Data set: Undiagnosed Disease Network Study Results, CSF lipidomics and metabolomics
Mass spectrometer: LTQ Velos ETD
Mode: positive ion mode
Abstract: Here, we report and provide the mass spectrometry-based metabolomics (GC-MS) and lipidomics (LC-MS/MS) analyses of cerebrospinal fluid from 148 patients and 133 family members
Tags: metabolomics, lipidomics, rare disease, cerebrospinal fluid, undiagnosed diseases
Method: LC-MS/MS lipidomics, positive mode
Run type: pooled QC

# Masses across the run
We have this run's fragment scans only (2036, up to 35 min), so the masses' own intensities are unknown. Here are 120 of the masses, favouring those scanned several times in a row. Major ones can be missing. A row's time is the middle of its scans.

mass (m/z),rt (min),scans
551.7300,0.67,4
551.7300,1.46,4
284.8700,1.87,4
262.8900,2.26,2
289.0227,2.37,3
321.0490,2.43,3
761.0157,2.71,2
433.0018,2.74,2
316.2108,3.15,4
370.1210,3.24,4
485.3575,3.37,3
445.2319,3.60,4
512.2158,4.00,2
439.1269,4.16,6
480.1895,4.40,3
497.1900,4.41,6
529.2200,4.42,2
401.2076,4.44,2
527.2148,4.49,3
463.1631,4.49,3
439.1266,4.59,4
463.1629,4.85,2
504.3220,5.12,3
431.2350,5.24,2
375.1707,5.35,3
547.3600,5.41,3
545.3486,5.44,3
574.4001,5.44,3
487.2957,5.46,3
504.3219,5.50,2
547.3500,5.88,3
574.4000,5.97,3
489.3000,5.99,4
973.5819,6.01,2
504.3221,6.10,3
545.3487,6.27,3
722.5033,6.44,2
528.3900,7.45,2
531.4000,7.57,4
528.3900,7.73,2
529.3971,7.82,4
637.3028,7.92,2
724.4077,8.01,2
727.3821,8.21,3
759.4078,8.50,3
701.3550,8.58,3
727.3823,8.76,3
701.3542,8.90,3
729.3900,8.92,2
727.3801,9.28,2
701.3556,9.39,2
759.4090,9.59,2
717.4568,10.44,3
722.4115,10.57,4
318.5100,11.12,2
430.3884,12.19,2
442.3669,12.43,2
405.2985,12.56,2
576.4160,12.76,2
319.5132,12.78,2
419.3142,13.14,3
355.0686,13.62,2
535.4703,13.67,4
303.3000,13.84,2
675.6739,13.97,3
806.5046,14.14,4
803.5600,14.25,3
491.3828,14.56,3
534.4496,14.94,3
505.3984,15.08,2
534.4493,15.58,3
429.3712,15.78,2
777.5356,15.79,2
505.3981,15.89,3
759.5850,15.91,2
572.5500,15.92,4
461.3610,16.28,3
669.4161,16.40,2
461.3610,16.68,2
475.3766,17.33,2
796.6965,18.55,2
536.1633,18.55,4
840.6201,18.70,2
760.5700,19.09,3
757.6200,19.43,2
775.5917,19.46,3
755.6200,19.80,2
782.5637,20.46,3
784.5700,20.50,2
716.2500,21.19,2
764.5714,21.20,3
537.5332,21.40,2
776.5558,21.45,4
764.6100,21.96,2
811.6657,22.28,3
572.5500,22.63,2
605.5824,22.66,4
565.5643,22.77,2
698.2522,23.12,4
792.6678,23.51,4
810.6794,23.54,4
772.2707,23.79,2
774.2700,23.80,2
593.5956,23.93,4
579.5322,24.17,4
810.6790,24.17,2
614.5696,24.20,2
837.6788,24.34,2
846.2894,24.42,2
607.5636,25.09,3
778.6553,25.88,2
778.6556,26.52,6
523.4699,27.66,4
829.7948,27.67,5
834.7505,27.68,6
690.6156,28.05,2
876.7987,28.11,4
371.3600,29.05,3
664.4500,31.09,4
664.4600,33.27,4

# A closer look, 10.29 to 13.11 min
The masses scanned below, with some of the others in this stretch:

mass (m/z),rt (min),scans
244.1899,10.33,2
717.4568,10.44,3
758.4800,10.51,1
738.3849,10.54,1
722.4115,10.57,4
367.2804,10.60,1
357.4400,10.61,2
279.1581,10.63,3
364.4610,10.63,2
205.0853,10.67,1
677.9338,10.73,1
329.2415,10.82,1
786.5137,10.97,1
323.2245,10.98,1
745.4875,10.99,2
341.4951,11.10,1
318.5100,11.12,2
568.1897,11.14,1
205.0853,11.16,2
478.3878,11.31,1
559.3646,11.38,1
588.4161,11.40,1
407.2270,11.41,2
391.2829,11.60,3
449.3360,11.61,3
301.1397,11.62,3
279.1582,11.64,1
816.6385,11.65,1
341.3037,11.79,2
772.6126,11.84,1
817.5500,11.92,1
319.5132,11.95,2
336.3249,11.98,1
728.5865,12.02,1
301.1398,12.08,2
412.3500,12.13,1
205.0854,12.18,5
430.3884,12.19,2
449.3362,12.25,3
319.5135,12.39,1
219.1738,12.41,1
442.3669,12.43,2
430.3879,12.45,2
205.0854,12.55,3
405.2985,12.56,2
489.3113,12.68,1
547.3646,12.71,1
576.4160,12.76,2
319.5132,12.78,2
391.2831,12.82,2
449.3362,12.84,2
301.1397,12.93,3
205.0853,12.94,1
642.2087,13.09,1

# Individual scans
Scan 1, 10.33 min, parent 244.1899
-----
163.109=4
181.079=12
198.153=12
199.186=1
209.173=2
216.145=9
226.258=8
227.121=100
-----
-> Composition C13H26NO3+; not identified further. This scan alone may not settle the call. Much of the strong signal is not assigned to this ion.

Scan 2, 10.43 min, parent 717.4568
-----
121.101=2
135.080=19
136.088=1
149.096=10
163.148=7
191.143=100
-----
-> [M+NH4]+ of C42H57N3O6, probably Antioxidant TH-1790, Cc1cc(C(C)(C)C)c(O)c(C)c1Cn1c(=O)n(Cc2c(C)cc(C(C)(C)C)c(O)c2C)c(=O)n(Cc2c(C)cc(C(C)(C)C)c(O)c2C)c1=O.
Peak assignments:
- 135.080 C9H11O+
- 149.096 C10H13O+
- 163.148 C12H19+
- 191.143 C13H19O+
Candidates for C42H57N3O6 [M+NH4]+, with the chance of each:
- 82% Antioxidant TH-1790, Cc1cc(C(C)(C)C)c(O)c(C)c1Cn1c(=O)n(Cc2c(C)cc(C(C)(C)C)c(O)c2C)c(=O)n(Cc2c(C)cc(C(C)(C)C)c(O)c2C)c1=O
- 18% something else

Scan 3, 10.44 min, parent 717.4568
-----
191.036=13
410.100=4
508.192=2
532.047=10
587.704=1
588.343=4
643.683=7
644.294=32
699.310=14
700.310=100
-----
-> Best ion formula, uncertain: C42H61N4O6+. This scan alone may not settle the call. Much of the strong signal is not assigned to this ion.

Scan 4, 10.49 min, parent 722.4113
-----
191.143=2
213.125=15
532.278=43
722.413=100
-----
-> [M+Na]+ of C42H57N3O6; best candidate, uncertain: Antioxidant TH-1790, Cc1cc(C(C)(C)C)c(O)c(C)c1Cn1c(=O)n(Cc2c(C)cc(C(C)(C)C)c(O)c2C)c(=O)n(Cc2c(C)cc(C(C)(C)C)c(O)c2C)c1=O.
Peak assignments:
- 191.143 C13H19O+
- 213.125 C13H18NaO+
- 722.413 C42H57N3NaO6+ precursor
Candidates for C42H57N3O6 [M+Na]+, with the chance of each:
- 57% Antioxidant TH-1790, Cc1cc(C(C)(C)C)c(O)c(C)c1Cn1c(=O)n(Cc2c(C)cc(C(C)(C)C)c(O)c2C)c(=O)n(Cc2c(C)cc(C(C)(C)C)c(O)c2C)c1=O
- 4% CCc1cc(Cn2c(=O)n(Cc3cc(CC)c(O)c(C(C)(C)C)c3)c(=O)n(Cc3cc(CC)c(O)c(C(C)(C)C)c3)c2=O)cc(C(C)(C)C)c1O
- 4% CC(C)c1cc(Cn2c(=O)n(Cc3cc(C(C)C)c(O)c(C(C)C)c3)c(=O)n(Cc3cc(C(C)C)c(O)c(C(C)C)c3)c2=O)cc(C(C)C)c1O
- 35% something else

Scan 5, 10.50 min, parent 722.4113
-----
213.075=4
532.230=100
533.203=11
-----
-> [M+Na]+ of C42H57N3O6; best candidate, uncertain: Antioxidant TH-1790, Cc1cc(C(C)(C)C)c(O)c(C)c1Cn1c(=O)n(Cc2c(C)cc(C(C)(C)C)c(O)c2C)c(=O)n(Cc2c(C)cc(C(C)(C)C)c(O)c2C)c1=O. This scan alone may not settle the call.
Candidates for C42H57N3O6 [M+Na]+, with the chance of each:
- 53% Antioxidant TH-1790, Cc1cc(C(C)(C)C)c(O)c(C)c1Cn1c(=O)n(Cc2c(C)cc(C(C)(C)C)c(O)c2C)c(=O)n(Cc2c(C)cc(C(C)(C)C)c(O)c2C)c1=O
- 3% CCc1cc(Cn2c(=O)n(Cc3cc(CC)c(O)c(C(C)(C)C)c3)c(=O)n(Cc3cc(CC)c(O)c(C(C)(C)C)c3)c2=O)cc(C(C)(C)C)c1O
- 3% CC(C)c1cc(Cn2c(=O)n(Cc3cc(C(C)C)c(O)c(C(C)C)c3)c(=O)n(Cc3cc(C(C)C)c(O)c(C(C)C)c3)c2=O)cc(C(C)C)c1O
- 41% something else

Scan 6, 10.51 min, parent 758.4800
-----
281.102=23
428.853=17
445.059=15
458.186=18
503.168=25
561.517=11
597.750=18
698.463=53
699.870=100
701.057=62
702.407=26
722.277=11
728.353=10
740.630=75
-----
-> Best ion formula, uncertain: C44H64N5O6+. Another ion of the same compound would help confirm this.

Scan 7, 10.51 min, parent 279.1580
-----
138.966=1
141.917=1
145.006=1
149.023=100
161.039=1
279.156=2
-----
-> Ion C16H23O4+, likely [M+H]+ of C16H22O4; structure open.
Peak assignments:
- 149.023 C8H5O3+ (loss of C8H18O)
- 279.156 C16H23O4+ precursor
Candidates for C16H22O4 [M+H]+, with the chance of each:
- 27% Dibutyl phthalate, CCCCOC(=O)c1ccccc1C(=O)OCCCC
- 7% Diisobutyl phthalate, CC(C)COC(=O)c1ccccc1C(=O)OCC(C)C
- 7% Octyl hydrogen phthalate, CCCCCCCCOC(=O)c1ccccc1C(=O)O
- 59% something else

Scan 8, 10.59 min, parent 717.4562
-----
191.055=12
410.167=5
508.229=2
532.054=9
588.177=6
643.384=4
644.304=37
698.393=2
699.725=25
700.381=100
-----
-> Best ion formula, uncertain: C42H61N4O6+. This scan alone may not settle the call. Much of the strong signal is not assigned to this ion.

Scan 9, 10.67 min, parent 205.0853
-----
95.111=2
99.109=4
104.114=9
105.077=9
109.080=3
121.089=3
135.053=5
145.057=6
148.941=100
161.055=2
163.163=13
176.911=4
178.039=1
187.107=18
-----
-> Best ion formula, uncertain: C12H13O3+. This scan alone may not settle the call. Much of the strong signal is not assigned to this ion.

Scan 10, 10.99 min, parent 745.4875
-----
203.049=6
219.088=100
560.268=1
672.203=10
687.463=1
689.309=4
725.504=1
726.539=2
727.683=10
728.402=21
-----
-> Ion C44H65N4O6+, likely [M+NH4]+ of C44H61N3O6; structure open. Another ion of the same compound would help confirm this.
Peak assignments:
- 219.088 C10H11N4O2+

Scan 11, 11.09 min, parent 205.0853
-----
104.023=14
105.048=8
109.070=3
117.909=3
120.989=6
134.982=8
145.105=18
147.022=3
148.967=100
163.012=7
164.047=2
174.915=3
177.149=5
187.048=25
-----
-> Best ion formula, uncertain: C12H13O3+. This scan alone may not settle the call. Much of the strong signal is not assigned to this ion.

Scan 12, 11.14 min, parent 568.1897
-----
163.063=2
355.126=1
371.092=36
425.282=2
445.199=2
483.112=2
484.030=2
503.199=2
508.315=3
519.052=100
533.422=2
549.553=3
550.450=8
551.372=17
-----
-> Reads as siloxane background ion. This scan alone may not settle the call.

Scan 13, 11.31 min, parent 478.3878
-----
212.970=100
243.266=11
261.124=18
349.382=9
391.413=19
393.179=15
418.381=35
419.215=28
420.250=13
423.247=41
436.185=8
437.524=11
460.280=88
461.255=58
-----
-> Best ion formula, uncertain: C29H52NO4+. Much of the strong signal is not assigned to this ion.

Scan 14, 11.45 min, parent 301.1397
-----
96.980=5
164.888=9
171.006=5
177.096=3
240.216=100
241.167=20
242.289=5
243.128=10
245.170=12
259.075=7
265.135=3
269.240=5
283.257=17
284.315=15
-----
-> Composition C16H22NaO4+; not identified further. Another ion of the same compound would help confirm this.

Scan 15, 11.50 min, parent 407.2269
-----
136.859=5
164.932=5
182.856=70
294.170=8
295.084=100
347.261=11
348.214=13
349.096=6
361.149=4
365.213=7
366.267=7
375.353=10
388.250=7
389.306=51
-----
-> Composition C20H39O4S2+; not identified further. This scan alone may not settle the call. Much of the strong signal is not assigned to this ion.

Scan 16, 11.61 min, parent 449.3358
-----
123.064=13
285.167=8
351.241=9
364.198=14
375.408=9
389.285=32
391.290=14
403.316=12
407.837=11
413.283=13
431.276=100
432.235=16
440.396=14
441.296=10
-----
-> Best ion formula, uncertain: C26H45N2O4+. This scan alone may not settle the call. Much of the strong signal is not assigned to this ion.

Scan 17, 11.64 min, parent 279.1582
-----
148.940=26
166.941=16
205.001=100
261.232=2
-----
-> Best ion formula, uncertain: C16H23O4+. Much of the strong signal is not assigned to this ion.

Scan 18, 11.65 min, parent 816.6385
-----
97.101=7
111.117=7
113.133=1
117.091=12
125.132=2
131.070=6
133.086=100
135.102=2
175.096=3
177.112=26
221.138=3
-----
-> Ion C42H90NO13+, likely [M+NH4]+ of C42H86O13; structure open.
Peak assignments:
- 97.101 C7H13+
- 111.117 C8H15+
- 117.091 C6H13O2+
- 131.070 C6H11O3+
- 133.086 C6H13O3+
- 177.112 C8H17O4+
Candidates for C42H86O13 [M+NH4]+, with the chance of each:
- 49% CCCCCCCCCCCCCCCCCCOCCOCCOCCOCCOCCOCCOCCOCCOCCOCCOCCOCCO
- 51% something else

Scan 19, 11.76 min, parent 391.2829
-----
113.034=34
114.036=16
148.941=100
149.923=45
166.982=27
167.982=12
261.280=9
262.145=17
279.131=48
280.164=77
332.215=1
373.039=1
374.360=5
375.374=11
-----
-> Best ion formula, uncertain: C24H39O4+. This scan alone may not settle the call. Much of the strong signal is not assigned to this ion.

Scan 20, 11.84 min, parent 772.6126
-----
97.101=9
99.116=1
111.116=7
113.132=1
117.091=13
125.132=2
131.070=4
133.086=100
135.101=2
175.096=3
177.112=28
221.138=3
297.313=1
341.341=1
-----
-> Tentatively CCCCCCCCCCCCCCCCCCOCCOCCOCCOCCOCCOCCOCCOCCOCCOCCOCCO or a related isomer (C40H82O12, [M+NH4]+).
Peak assignments:
- 97.101 C7H13+
- 111.116 C8H15+
- 117.091 C6H13O2+
- 131.070 C6H11O3+
- 133.086 C6H13O3+
- 177.112 C8H17O4+

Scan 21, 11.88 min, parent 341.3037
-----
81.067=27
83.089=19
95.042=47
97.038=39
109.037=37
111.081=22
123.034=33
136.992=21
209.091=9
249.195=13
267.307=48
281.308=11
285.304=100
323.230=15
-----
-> Best ion formula, uncertain: C21H41O3+. Much of the strong signal is not assigned to this ion.

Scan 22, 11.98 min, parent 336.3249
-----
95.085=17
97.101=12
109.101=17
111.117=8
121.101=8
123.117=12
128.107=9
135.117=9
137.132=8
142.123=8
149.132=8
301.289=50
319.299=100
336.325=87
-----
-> Composition C22H42NO+; not identified further.
Peak assignments:
- 95.085 C7H11+
- 97.101 C7H13+
- 109.101 C8H13+
- 111.117 C8H15+
- 121.101 C9H13+
- 123.117 C9H15+
- 128.107 C7H14NO+
- 135.117 C10H15+
- 137.132 C10H17+ (loss of C12H25NO)
- 142.123 C8H16NO+ (loss of C14H26)
- 149.132 C11H17+ (loss of C11H25NO)
- 301.289 C22H37+ (loss of H2O + NH3)
- 319.299 C22H39O+ (loss of NH3)
- 336.325 C22H42NO+ precursor

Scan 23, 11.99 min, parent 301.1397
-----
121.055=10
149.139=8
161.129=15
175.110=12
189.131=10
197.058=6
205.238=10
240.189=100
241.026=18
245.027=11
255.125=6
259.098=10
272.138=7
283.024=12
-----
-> Composition C16H22NaO4+; not identified further. This scan alone may not settle the call.

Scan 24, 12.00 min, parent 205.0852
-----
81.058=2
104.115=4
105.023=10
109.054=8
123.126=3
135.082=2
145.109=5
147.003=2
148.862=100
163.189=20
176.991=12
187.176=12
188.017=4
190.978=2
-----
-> Composition C12H13O3+; not identified further. This scan alone may not settle the call. Much of the strong signal is not assigned to this ion.

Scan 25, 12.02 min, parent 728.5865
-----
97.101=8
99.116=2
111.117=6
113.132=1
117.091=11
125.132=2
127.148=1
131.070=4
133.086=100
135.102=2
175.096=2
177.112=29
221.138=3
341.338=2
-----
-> Tentatively CCCCCCCCCCCCCCCCCCOCCOCCOCCOCCOCCOCCOCCOCCOCCOCCO or a related isomer (C38H78O11, [M+NH4]+).
Peak assignments:
- 97.101 C7H13+
- 111.117 C8H15+
- 117.091 C6H13O2+
- 131.070 C6H11O3+

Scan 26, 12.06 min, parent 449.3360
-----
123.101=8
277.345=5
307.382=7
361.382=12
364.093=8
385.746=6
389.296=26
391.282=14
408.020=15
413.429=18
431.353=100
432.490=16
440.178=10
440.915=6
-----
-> Best ion formula, uncertain: C26H45N2O4+. This scan alone may not settle the call. Much of the strong signal is not assigned to this ion.

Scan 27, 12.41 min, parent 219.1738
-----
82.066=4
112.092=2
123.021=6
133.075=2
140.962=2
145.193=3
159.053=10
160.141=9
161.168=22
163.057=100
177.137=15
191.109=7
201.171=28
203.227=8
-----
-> Best ion formula, uncertain: C15H23O+. This scan alone may not settle the call. Much of the strong signal is not assigned to this ion.

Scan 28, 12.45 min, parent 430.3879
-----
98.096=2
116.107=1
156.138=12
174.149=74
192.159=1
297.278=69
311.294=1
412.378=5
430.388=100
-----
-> Ion C25H52NO4+, likely [M+H]+ of C25H51NO4; structure open.
Peak assignments:
- 156.138 C9H18NO+
- 174.149 C9H20NO2+
- 297.278 C19H37O2+ (loss of C6H15NO2)
- 412.378 C25H50NO3+ (loss of H2O)
- 430.388 C25H52NO4+ precursor
Candidates for C25H51NO4 [M+H]+, with the chance of each:
- 17% CCCCCCCCCCCCCCCC(=O)OC(C)CN(CC(C)O)CC(C)O (in silico)
- 83% something else

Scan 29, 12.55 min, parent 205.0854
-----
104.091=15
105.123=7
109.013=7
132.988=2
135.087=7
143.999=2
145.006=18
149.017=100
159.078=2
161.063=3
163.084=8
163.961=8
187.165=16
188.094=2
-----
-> Best ion formula, uncertain: C12H13O3+. This scan alone may not settle the call. Much of the strong signal is not assigned to this ion.

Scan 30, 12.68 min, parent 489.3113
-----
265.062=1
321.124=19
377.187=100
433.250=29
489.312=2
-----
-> Ion C29H46O4P+, likely [M+H]+ of C29H45O4P; structure open.
Peak assignments:
- 321.124 C17H22O4P+ (loss of C12H24)
- 377.187 C21H30O4P+ (loss of C8H16)
- 433.250 C25H38O4P+ (loss of C4H8)
- 489.312 C29H46O4P+ precursor
Candidates for C29H45O4P [M+H]+, with the chance of each:
- 37% bis(2,4-ditert-butylphenyl) methyl phosphate, COP(=O)(Oc1ccc(C(C)(C)C)cc1C(C)(C)C)Oc1ccc(C(C)(C)C)cc1C(C)(C)C
- 63% something else

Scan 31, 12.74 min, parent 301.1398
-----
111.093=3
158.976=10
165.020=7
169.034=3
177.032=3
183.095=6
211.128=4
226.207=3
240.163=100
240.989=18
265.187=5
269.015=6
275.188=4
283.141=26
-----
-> Best ion formula, uncertain: C16H22NaO4+. This scan alone may not settle the call.

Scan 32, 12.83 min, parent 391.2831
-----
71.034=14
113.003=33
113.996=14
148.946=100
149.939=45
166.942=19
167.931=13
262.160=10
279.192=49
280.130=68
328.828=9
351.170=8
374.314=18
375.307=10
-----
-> Best ion formula, uncertain: C24H39O4+. Much of the strong signal is not assigned to this ion.

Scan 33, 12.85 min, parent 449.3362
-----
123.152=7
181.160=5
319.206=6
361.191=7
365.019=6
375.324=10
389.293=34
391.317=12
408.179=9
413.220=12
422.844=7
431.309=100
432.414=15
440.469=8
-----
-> Best ion formula, uncertain: C26H45N2O4+. This scan alone may not settle the call. Much of the strong signal is not assigned to this ion.

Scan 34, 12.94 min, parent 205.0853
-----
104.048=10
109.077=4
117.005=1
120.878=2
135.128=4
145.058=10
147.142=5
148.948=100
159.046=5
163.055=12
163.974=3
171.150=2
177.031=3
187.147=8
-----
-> Best ion formula, uncertain: C12H13O3+. This scan alone may not settle the call. Much of the strong signal is not assigned to this ion.

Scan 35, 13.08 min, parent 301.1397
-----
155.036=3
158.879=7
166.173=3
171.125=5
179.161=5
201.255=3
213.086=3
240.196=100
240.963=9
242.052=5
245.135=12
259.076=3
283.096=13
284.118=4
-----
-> Composition C16H22NaO4+; not identified further. This scan alone may not settle the call.

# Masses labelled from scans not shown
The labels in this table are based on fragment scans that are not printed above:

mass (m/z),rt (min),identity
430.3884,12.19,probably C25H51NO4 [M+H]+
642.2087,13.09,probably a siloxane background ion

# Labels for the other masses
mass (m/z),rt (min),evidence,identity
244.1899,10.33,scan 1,probably C13H26NO3+ (the spectrum may be mixed)
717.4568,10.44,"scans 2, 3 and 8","likely Antioxidant TH-1790, C42H57N3O6 [M+NH4]+, usually a lab contaminant"
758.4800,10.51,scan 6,tentatively C44H64N5O6+
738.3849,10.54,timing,"probably [M+K]+ of the molecule that gives 722.4115 (tentatively Antioxidant TH-1790), usually a lab contaminant"
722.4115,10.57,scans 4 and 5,"tentatively Antioxidant TH-1790, C42H57N3O6 [M+Na]+, usually a lab contaminant"
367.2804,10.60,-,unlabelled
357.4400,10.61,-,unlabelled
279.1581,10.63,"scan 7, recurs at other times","probably C16H22O4 [M+H]+ (perhaps background, or a peak's tail)"
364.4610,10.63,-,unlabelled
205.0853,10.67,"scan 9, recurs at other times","tentatively C12H13O3+ (the spectrum may be mixed) (perhaps background, or a peak's tail)"
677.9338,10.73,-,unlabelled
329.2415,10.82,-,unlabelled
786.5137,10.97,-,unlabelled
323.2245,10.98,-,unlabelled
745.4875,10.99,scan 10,probably C44H61N3O6 [M+NH4]+
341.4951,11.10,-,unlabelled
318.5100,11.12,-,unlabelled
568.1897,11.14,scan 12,probably a siloxane background ion
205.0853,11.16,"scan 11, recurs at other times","tentatively C12H13O3+ (the spectrum may be mixed) (perhaps background, or a peak's tail)"
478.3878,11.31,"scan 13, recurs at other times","tentatively C29H52NO4+ (the spectrum may be mixed) (perhaps background, or a peak's tail)"
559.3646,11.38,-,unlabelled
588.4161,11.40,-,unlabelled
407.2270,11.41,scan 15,probably C20H39O4S2+ (the spectrum may be mixed)
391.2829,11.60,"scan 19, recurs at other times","tentatively C24H39O4+ (the spectrum may be mixed) (perhaps background, or a peak's tail)"
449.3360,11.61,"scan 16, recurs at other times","tentatively C26H45N2O4+ (the spectrum may be mixed) (perhaps background, or a peak's tail)"
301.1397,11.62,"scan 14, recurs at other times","probably C16H22NaO4+ (perhaps background, or a peak's tail)"
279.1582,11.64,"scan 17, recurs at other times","tentatively C16H23O4+ (the spectrum may be mixed) (perhaps background, or a peak's tail)"
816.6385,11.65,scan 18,probably C42H86O13 [M+NH4]+
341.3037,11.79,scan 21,tentatively C21H41O3+ (the spectrum may be mixed)
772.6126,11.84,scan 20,"tentatively CCCCCCCCCCCCCCCCCCOCCOCCOCCOCCOCCOCCOCCOCCOCCOCCOCCO or an isomer, C40H82O12 [M+NH4]+, usually a lab contaminant"
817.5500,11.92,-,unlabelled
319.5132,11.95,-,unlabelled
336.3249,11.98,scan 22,C22H42NO+
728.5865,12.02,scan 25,"tentatively CCCCCCCCCCCCCCCCCCOCCOCCOCCOCCOCCOCCOCCOCCOCCOCCO or an isomer, C38H78O11 [M+NH4]+, usually a lab contaminant"
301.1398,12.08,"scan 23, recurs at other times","probably C16H22NaO4+ (perhaps background, or a peak's tail)"
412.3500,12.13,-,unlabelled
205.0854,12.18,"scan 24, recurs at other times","probably C12H13O3+ (the spectrum may be mixed) (perhaps background, or a peak's tail)"
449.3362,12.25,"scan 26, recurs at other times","tentatively C26H45N2O4+ (the spectrum may be mixed) (perhaps background, or a peak's tail)"
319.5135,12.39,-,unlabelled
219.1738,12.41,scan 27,tentatively C15H23O+ (the spectrum may be mixed)
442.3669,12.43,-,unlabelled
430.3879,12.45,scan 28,probably C25H51NO4 [M+H]+
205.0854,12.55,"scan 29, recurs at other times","tentatively C12H13O3+ (the spectrum may be mixed) (perhaps background, or a peak's tail)"
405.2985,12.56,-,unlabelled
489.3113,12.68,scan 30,probably C29H45O4P [M+H]+
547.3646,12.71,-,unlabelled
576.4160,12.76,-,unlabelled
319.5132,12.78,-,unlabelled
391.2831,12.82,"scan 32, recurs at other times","tentatively C24H39O4+ (the spectrum may be mixed) (perhaps background, or a peak's tail)"
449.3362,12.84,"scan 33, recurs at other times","tentatively C26H45N2O4+ (the spectrum may be mixed) (perhaps background, or a peak's tail)"
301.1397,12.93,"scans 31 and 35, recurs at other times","tentatively C16H22NaO4+ (perhaps background, or a peak's tail)"
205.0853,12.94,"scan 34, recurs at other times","tentatively C12H13O3+ (the spectrum may be mixed) (perhaps background, or a peak's tail)"

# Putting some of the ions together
- At 10.57 min, 2 masses probably come from one molecule, tentatively Antioxidant TH-1790 (C42H57N3O6), usually a lab contaminant: 722.4115 [M+Na]+ and 738.3849 [M+K]+.